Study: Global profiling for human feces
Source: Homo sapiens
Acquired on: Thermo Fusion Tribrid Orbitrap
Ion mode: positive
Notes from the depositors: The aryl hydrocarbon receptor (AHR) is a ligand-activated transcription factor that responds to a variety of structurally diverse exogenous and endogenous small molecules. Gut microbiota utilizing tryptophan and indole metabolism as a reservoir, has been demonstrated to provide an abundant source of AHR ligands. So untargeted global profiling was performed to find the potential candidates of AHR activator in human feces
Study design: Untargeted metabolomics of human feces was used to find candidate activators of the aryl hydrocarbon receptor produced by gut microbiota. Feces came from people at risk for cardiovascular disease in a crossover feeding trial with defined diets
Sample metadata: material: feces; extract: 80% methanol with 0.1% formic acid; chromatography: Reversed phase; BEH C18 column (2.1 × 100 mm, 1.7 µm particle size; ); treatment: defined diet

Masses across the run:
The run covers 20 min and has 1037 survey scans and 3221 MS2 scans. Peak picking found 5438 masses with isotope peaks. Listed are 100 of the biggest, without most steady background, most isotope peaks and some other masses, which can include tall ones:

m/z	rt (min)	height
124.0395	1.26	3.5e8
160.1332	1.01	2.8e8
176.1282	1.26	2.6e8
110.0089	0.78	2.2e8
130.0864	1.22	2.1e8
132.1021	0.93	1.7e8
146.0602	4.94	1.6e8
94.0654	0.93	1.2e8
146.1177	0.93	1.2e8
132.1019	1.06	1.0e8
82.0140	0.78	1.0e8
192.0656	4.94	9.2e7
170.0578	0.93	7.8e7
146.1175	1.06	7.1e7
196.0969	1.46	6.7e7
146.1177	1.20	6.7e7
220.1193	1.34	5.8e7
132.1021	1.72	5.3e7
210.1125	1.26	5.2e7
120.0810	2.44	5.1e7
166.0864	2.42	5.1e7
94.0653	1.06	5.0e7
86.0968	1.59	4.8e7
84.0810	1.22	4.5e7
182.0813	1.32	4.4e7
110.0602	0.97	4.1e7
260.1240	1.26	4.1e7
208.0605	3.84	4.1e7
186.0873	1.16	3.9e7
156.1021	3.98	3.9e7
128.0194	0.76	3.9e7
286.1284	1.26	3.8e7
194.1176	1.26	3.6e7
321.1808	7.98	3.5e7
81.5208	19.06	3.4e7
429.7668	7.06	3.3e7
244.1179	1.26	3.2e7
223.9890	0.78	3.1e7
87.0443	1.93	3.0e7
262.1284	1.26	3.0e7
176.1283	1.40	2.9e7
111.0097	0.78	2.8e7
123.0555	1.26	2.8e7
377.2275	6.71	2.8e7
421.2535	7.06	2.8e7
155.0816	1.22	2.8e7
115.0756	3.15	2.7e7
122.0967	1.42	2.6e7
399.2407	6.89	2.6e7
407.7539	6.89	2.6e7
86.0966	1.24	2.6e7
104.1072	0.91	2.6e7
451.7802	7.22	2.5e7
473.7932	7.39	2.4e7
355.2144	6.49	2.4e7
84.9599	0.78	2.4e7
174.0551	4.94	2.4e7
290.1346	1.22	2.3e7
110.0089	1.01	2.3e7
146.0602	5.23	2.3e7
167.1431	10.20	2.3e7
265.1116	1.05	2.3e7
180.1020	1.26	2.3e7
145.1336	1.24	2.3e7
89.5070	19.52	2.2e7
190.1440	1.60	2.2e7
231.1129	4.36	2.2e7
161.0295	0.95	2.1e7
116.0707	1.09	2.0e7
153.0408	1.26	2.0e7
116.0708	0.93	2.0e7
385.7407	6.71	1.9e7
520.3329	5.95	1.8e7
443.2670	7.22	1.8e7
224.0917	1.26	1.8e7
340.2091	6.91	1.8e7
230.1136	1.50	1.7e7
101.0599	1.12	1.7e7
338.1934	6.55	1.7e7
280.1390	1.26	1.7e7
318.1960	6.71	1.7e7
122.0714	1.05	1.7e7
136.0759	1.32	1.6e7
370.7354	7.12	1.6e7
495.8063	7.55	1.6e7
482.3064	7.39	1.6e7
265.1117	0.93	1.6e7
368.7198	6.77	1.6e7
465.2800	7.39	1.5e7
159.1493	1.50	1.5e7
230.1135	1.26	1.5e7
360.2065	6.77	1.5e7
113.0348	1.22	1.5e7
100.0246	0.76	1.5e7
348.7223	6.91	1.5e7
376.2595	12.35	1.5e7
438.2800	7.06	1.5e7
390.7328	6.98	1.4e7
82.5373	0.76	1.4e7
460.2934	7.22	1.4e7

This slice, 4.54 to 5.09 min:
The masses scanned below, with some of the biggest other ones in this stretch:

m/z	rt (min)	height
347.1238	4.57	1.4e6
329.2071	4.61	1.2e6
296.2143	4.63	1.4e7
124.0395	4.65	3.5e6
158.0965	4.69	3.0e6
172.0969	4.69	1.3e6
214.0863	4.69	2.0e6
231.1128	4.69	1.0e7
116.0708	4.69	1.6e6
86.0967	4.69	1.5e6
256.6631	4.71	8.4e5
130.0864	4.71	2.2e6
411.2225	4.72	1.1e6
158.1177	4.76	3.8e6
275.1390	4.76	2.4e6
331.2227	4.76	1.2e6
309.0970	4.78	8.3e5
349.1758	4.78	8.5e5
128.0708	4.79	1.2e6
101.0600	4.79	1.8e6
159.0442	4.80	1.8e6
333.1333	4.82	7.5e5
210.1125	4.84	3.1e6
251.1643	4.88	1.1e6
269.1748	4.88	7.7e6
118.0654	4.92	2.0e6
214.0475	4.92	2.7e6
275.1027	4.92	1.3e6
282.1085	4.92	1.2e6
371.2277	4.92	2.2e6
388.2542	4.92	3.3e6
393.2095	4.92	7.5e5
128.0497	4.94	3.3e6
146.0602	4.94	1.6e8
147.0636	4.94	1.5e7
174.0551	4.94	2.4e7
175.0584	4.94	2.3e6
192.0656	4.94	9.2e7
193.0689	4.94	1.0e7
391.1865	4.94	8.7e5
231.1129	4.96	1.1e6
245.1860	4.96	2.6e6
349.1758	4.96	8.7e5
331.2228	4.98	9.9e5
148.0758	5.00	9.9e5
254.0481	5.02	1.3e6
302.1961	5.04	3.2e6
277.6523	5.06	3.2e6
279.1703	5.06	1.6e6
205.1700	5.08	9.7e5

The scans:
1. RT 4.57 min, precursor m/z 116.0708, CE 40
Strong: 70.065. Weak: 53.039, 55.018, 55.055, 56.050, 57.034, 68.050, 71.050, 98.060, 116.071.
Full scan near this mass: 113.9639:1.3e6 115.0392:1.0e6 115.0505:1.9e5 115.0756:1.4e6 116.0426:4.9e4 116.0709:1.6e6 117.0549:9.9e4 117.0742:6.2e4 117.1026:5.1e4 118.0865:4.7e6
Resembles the [M+H]+ spectrum of 5-aminolevulinic acid (NCC(=O)CCC(=O)O, m/z 132.0655); the precursor differs by -O. Ion C5H10NO2+, neutral C5H9NO2. Suggests one oxygen fewer (a deoxy form). The formula is firmer than the structure.
Fragment ions: 53.039 C4H5+; 55.018 C3H3O+; 55.055 C4H7+; 56.050 C3H6N+; 57.034 C3H5O+; 68.050 C4H6N+; 70.065 C4H8N+; 71.050 C4H7O+; 98.060 C5H8NO+; 116.071 C5H10NO2+ precursor

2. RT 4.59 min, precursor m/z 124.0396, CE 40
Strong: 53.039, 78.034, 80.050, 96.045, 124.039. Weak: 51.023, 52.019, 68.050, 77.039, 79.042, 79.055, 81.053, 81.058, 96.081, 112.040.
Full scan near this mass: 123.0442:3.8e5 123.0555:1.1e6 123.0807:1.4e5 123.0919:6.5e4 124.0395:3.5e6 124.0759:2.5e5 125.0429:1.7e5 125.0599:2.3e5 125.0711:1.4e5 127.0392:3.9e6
[M+H]+ of nicotinic acid (C6H5NO2); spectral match. OC(=O)c1cccnc1 The isomer Isonicotinic acid (O=C(O)c1ccncc1) fits about as well. Belongs to Organoheterocyclic compounds / Pyridines and derivatives.
Fragment ions: 52.019 C3H2N+; 53.039 C4H5+; 68.050 C4H6N+; 78.034 C5H4N+; 80.050 C5H6N+; 96.045 C5H6NO+; 124.039 C6H6NO2+ precursor

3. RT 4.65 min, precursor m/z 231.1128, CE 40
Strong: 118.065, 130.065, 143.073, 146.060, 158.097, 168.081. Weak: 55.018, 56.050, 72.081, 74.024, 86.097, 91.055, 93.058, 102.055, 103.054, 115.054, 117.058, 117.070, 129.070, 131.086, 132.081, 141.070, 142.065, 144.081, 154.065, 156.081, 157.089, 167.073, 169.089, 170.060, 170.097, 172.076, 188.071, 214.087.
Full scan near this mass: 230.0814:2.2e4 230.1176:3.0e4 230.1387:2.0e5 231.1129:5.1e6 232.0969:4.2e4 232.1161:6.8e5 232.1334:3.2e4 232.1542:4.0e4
Tetrahydroharman-3-carboxylic acid, C13H14N2O2, [M+H]+, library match (level 2). SMILES CC1NC(C(=O)O)Cc2c1[nH]c1ccccc21. Class: Alkaloids and derivatives / Harmala alkaloids.
Fragment ions: 56.050 C3H6N+; 74.024 C2H4NO2+; 102.055 C4H8NO2+; 115.054 C9H7+; 117.070 C9H9+; 118.065 C8H8N+; 130.065 C9H8N+ indolylmethyl (quinolinium); 131.086 C10H11+; 132.081 C9H10N+; 141.070 C11H9+; 142.065 C10H8N+; 143.073 C10H9N+•; 144.081 C10H10N+; 146.060 C9H8NO+; 154.065 C11H8N+; 156.081 C11H10N+; 158.097 C11H12N+; 168.081 C12H10N+; 170.060 C11H8NO+; 170.097 C12H12N+; 172.076 C11H10NO+; 188.071 C11H10NO2+; 214.087 C13H12NO2+

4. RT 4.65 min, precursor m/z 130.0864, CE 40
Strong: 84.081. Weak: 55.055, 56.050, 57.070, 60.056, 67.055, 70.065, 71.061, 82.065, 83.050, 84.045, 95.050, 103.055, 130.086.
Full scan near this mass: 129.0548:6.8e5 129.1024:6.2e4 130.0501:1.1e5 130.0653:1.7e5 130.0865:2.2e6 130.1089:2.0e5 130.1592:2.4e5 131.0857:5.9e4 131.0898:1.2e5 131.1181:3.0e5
C6H12NO2+; most likely C6H11NO2 as [M+H]+. No structure assigned. Class: Carboxylic acids and derivatives.
Structure candidates for C6H11NO2 [M+H]+, most likely first: Pipecolic acid, O=C(O)C1CCCCN1, p=38%; cycloleucine, NC1(C(=O)O)CCCC1, p=4%; N-Methyl-L-proline, CN1CCCC1C(=O)O, p=4%; not listed, p=54%
Fragment ions: 56.050 C3H6N+; 84.081 C5H10N+; 130.086 C6H12NO2+ precursor

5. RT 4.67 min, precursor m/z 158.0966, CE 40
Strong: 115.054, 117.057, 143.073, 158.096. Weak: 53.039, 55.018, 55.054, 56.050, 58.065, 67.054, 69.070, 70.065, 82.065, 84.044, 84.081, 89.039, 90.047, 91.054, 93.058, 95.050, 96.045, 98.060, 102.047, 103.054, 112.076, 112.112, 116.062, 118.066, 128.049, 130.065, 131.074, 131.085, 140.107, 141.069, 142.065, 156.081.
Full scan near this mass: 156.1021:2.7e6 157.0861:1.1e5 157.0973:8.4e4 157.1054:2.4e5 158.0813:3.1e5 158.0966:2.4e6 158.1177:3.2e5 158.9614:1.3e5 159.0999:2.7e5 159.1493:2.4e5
Appears at about the same time as scan 3, which has this ion among its fragments, so it may be a piece formed before the scan. From this scan alone: Composition C11H12N+; not identified further. Possibly formed in the source.
Fragment ions: 70.065 C4H8N+; 91.054 C7H7+; 115.054 C9H7+; 117.057 C8H7N+•; 130.065 C9H8N+; 142.065 C10H8N+; 143.073 C10H9N+•; 158.096 C11H12N+ precursor

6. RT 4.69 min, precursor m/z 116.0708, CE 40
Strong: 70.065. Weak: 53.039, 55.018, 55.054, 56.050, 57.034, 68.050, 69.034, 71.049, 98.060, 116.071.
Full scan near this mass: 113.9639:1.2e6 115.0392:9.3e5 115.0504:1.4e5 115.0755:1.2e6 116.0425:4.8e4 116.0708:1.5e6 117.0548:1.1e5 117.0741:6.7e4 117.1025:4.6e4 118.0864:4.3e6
Level 3: related to the [M+H]+ ion of 5-aminolevulinic acid, NCC(=O)CCC(=O)O, with -O (-15.9949 Da). So [M+H]+ of C5H9NO2. Probably one oxygen fewer (a deoxy form); the site is not known. The link is tentative.
Fragment ions: 53.039 C4H5+; 55.018 C3H3O+; 55.054 C4H7+; 56.050 C3H6N+; 57.034 C3H5O+; 68.050 C4H6N+; 69.034 C4H5O+; 70.065 C4H8N+; 71.049 C4H7O+; 98.060 C5H8NO+; 116.071 C5H10NO2+ precursor

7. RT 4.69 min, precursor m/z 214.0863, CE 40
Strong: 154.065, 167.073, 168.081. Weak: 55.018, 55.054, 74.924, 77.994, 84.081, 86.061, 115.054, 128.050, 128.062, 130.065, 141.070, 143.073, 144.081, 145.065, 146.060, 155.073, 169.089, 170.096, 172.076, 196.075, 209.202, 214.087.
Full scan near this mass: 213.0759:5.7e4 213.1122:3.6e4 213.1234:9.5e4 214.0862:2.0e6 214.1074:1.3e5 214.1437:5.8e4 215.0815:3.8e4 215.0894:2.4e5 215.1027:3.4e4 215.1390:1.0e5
Elutes with scan 3, and the two masses fit one molecule, C13H14N2O2, as [M+H]+ there and [M+H-NH3]+ here. That would make the ion C13H12NO2+.
Structure candidates for C13H11NO2 [M+H]+, most likely first: 5-(1H-indol-3-yl)penta-2,4-dienoic acid, O=C(O)C=CC=Cc1c[nH]c2ccccc12, p=7%; 2-(3H-pyrrolo[1,2-a]indol-3-yl)acetic acid, O=C(O)CC1C=Cn2c1cc1ccccc12, p=5%; not listed, p=88%
Fragment ions: 55.018 C3H3O+; 115.054 C9H7+; 130.065 C9H8N+; 144.081 C10H10N+; 154.065 C11H8N+; 167.073 C12H9N+•; 168.081 C12H10N+; 172.076 C11H10NO+; 214.087 C13H12NO2+ precursor

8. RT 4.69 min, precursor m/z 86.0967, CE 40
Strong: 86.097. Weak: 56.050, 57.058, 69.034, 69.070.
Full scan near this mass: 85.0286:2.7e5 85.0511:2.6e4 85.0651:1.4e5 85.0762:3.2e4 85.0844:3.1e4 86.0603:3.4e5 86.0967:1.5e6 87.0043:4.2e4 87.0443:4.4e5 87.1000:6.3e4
C5H12N+; most likely C5H11N as [M+H]+. No structure assigned.
Fragment ions: 56.050 C3H6N+; 69.070 C5H9+; 86.097 C5H12N+ precursor

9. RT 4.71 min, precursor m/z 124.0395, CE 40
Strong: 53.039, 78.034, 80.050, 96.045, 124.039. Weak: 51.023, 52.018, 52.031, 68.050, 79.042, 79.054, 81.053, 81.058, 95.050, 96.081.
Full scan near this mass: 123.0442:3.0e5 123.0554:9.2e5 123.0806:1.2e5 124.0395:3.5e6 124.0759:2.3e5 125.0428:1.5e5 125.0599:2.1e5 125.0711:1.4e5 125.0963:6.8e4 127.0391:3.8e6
Putatively nicotinic acid (C6H5NO2, [M+H]+): O=C(O)c1cccnc1 Could also be Isonicotinic acid (O=C(O)c1ccncc1). Class: Pyridines and derivatives.
Fragment ions: 52.018 C3H2N+; 53.039 C4H5+; 68.050 C4H6N+; 78.034 C5H4N+; 80.050 C5H6N+; 96.045 C5H6NO+; 124.039 C6H6NO2+ precursor

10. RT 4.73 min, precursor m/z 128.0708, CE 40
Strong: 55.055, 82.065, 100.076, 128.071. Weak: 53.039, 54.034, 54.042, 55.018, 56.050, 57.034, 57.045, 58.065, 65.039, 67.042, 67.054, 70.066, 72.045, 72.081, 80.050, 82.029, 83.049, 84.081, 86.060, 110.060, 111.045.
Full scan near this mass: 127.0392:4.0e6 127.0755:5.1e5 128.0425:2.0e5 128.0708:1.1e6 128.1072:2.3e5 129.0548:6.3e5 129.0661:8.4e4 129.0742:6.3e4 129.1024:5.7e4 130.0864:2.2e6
Composition C6H10NO2+; not identified further.
Fragment ions: 53.039 C4H5+; 54.034 C3H4N+; 55.018 C3H3O+; 55.055 C4H7+; 56.050 C3H6N+; 57.034 C3H5O+; 58.065 C3H8N+; 70.066 C4H8N+; 72.081 C4H10N+; 80.050 C5H6N+; 82.065 C5H8N+; 83.049 C5H7O+; 84.081 C5H10N+; 86.060 C4H8NO+; 100.076 C5H10NO+; 110.060 C6H8NO+; 128.071 C6H10NO2+ precursor

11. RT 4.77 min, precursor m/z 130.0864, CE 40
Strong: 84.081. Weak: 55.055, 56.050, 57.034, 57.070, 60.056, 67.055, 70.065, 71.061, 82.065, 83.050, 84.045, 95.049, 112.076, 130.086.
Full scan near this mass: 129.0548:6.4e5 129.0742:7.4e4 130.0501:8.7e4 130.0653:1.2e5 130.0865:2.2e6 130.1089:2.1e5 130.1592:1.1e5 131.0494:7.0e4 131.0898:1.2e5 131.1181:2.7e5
Composition C6H12NO2+; not identified further. Class: Carboxylic acids and derivatives.
Fragment ions: 56.050 C3H6N+; 84.081 C5H10N+; 130.086 C6H12NO2+ precursor

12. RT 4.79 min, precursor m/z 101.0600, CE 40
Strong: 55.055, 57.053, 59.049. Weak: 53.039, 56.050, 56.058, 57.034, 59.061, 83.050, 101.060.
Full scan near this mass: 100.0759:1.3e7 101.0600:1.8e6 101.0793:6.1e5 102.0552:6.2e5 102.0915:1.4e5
C5H9O2+; most likely C5H8O2 as [M+H]+. No structure assigned.
Structure candidates for C5H8O2 [M+H]+, most likely first: 5-valerolactone, O=C1CCCCO1, p=44%; Gamma-Valerolactone, CC1CCC(=O)O1, p=5%; not listed, p=51%
Fragment ions: 55.055 C4H7+; 59.049 C3H7O+; 101.060 C5H9O2+ precursor

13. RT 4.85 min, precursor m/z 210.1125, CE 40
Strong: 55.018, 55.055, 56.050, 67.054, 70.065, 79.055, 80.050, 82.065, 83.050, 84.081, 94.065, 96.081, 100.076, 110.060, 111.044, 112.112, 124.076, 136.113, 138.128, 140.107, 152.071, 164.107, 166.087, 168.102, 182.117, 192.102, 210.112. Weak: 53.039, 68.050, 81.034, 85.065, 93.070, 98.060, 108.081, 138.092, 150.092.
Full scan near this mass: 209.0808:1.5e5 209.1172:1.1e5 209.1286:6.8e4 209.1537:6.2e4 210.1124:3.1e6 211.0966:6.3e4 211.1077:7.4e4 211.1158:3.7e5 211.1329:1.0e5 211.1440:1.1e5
Composition C11H16NO3+; not identified further.
Fragment ions: 53.039 C4H5+; 55.018 C3H3O+; 55.055 C4H7+; 56.050 C3H6N+; 67.054 C5H7+; 68.050 C4H6N+; 70.065 C4H8N+; 79.055 C6H7+; 80.050 C5H6N+; 81.034 C5H5O+; 82.065 C5H8N+; 83.050 C5H7O+; 84.081 C5H10N+; 85.065 C5H9O+; 93.070 C7H9+; 94.065 C6H8N+; 96.081 C6H10N+; 98.060 C5H8NO+; 100.076 C5H10NO+; 108.081 C7H10N+; 110.060 C6H8NO+; 111.044 C6H7O2+; 112.112 C7H14N+; 124.076 C7H10NO+; 136.113 C9H14N+; 138.092 C8H12NO+; 138.128 C9H16N+; 140.107 C8H14NO+; 150.092 C9H12NO+; 152.071 C8H10NO2+; 164.107 C10H14NO+; 166.087 C9H12NO2+; 168.102 C9H14NO2+; 182.117 C10H16NO2+; 192.102 C11H14NO2+; 210.112 C11H16NO3+ precursor

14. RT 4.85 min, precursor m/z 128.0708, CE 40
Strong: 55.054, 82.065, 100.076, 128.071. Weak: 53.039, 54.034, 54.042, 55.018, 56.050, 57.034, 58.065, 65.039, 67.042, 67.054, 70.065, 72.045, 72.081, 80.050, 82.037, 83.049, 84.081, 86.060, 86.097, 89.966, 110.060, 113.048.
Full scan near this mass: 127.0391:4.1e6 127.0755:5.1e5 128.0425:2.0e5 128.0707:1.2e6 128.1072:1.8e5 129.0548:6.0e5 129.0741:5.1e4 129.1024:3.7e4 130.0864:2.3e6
Composition C6H10NO2+; not identified further.
Fragment ions: 53.039 C4H5+; 54.034 C3H4N+; 55.018 C3H3O+; 55.054 C4H7+; 56.050 C3H6N+; 57.034 C3H5O+; 58.065 C3H8N+; 65.039 C5H5+; 72.081 C4H10N+; 80.050 C5H6N+; 82.065 C5H8N+; 83.049 C5H7O+; 86.060 C4H8NO+; 100.076 C5H10NO+; 110.060 C6H8NO+; 128.071 C6H10NO2+ precursor

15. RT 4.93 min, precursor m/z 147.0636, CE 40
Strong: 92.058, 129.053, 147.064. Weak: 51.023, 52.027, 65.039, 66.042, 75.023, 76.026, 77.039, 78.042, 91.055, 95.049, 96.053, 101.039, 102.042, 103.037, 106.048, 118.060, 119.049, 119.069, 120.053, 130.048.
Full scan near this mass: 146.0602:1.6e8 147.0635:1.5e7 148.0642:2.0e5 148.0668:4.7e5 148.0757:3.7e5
Composition C9H8NO+; not identified further. What was isolated is the M+1 isotope of that ion.

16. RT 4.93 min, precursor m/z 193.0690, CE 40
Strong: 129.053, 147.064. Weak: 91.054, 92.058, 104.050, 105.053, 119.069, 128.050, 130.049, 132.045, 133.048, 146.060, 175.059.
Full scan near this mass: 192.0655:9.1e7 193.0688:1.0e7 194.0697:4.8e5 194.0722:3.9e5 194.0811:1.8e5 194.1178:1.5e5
Composition C10H10NO3+; not identified further. What was isolated is the M+1 isotope of that ion.

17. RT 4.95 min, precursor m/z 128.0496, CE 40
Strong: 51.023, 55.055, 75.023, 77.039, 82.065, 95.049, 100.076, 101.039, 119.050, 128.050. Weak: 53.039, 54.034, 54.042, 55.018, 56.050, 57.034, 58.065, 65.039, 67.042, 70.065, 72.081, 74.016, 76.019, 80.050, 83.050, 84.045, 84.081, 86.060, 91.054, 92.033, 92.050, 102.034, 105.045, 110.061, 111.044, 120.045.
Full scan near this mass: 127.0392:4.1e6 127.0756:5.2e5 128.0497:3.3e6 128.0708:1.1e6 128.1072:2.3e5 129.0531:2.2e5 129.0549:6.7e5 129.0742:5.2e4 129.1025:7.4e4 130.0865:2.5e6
Best ion formula, uncertain: C9H6N+. Possibly formed in the source.

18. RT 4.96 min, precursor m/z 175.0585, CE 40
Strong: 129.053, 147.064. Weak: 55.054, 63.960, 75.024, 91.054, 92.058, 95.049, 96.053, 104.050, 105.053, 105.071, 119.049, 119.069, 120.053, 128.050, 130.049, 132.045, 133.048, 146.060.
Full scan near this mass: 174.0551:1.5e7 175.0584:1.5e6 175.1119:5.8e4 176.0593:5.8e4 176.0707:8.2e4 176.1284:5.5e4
Composition C10H8NO2+; not identified further. What was isolated is the M+1 isotope of that ion.

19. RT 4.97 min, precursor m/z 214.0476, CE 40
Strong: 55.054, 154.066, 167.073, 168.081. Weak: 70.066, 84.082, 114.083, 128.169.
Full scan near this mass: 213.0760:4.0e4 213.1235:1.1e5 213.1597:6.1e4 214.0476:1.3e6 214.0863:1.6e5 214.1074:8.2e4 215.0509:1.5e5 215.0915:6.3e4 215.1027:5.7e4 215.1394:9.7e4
Composition C10H9NNaO3+; not identified further. This ion alone may not settle the call. Much of the strong signal is not assigned to this ion.

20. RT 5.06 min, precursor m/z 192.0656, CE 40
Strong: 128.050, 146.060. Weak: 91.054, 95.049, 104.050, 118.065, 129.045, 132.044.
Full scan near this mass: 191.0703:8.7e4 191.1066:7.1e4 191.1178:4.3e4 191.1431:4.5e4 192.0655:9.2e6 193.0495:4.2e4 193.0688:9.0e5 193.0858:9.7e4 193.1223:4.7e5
[M+H]+, C10H9NO3, O=C(O)CC1C(=O)Nc2ccccc21, (2-oxo-2,3-dihydro-1H-indol-3-yl)acetic acid [level 2] The spectrum does not separate it from 2-oxo-1,2,3,4-tetrahydroquinoline-4-carboxylic acid (O=C1CC(C(=O)O)c2ccccc2N1).
Fragment ions: 91.054 C7H7+; 95.049 C6H7O+; 104.050 C7H6N+; 118.065 C8H8N+; 128.050 C9H6N+; 132.044 C8H6NO+; 146.060 C9H8NO+

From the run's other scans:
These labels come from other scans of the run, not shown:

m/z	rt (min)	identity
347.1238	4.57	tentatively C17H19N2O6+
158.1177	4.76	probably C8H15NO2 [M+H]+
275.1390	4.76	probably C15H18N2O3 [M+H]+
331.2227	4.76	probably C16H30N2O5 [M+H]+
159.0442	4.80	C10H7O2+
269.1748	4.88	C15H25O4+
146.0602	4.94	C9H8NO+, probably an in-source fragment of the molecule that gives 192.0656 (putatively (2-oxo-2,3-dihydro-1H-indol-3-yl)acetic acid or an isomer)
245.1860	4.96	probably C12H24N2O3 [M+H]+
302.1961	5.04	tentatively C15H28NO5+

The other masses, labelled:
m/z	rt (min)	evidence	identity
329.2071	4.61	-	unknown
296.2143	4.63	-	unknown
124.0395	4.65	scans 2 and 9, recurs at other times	putatively nicotinic acid or an isomer, C6H5NO2 [M+H]+ (perhaps background, or a peak's tail)
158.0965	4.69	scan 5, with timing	C11H12N+, probably an in-source fragment of the molecule that gives 231.1128 (putatively Tetrahydroharman-3-carboxylic acid)
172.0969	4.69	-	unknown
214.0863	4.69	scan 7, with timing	probably [M+H-NH3]+ of the molecule that gives 231.1128 (putatively Tetrahydroharman-3-carboxylic acid)
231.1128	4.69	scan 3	putatively Tetrahydroharman-3-carboxylic acid, C13H14N2O2 [M+H]+
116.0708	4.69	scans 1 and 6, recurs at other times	probably C5H9NO2 [M+H]+ (perhaps background, or a peak's tail)
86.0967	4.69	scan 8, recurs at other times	probably C5H11N [M+H]+ (perhaps background, or a peak's tail)
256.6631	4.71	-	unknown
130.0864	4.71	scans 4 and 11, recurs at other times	probably C6H11NO2 [M+H]+ (perhaps background, or a peak's tail)
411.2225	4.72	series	probably a PEG-type polymer or detergent, one of a series with steps of C2H4O
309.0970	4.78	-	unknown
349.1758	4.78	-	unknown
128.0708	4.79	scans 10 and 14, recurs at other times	C6H10NO2+ (perhaps background, or a peak's tail)
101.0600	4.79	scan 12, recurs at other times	probably C5H8O2 [M+H]+ (perhaps background, or a peak's tail)
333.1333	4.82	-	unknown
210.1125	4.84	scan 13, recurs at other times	C11H16NO3+ (perhaps background, or a peak's tail)
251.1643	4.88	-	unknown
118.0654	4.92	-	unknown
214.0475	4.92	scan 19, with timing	probably [M+Na]+ of the molecule that gives 192.0656 (putatively (2-oxo-2,3-dihydro-1H-indol-3-yl)acetic acid or an isomer)
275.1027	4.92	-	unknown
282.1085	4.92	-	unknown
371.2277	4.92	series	probably a PEG-type polymer or detergent, one of a series with steps of C2H4O
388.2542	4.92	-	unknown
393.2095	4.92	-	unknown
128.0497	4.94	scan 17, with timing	C9H6N+, probably an in-source fragment of the molecule that gives 192.0656 (putatively (2-oxo-2,3-dihydro-1H-indol-3-yl)acetic acid or an isomer)
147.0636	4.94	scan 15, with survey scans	probably an isotope peak of 146.0602
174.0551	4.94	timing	probably [M+H-H2O]+ of the molecule that gives 192.0656 (putatively (2-oxo-2,3-dihydro-1H-indol-3-yl)acetic acid or an isomer)
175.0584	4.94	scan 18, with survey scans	probably an isotope peak of 174.0551
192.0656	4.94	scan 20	putatively (2-oxo-2,3-dihydro-1H-indol-3-yl)acetic acid or an isomer, C10H9NO3 [M+H]+
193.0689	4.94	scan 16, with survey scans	probably an isotope peak of 192.0656
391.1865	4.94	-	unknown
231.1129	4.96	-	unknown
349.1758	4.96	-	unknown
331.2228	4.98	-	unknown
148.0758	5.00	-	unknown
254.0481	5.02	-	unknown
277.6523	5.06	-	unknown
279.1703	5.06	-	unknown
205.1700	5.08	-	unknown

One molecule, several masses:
- At 4.69 min, 3 masses probably come from one molecule, putatively Tetrahydroharman-3-carboxylic acid (C13H14N2O2): 231.1128 [M+H]+, 214.0863 [M+H-NH3]+ and 158.0965 fragment.
- At 4.94 min, 5 masses probably come from one molecule, putatively (2-oxo-2,3-dihydro-1H-indol-3-yl)acetic acid or an isomer (C10H9NO3): 192.0656 [M+H]+, 214.0475 [M+Na]+, 174.0551 [M+H-H2O]+, 128.0497 fragment and 146.0602 fragment.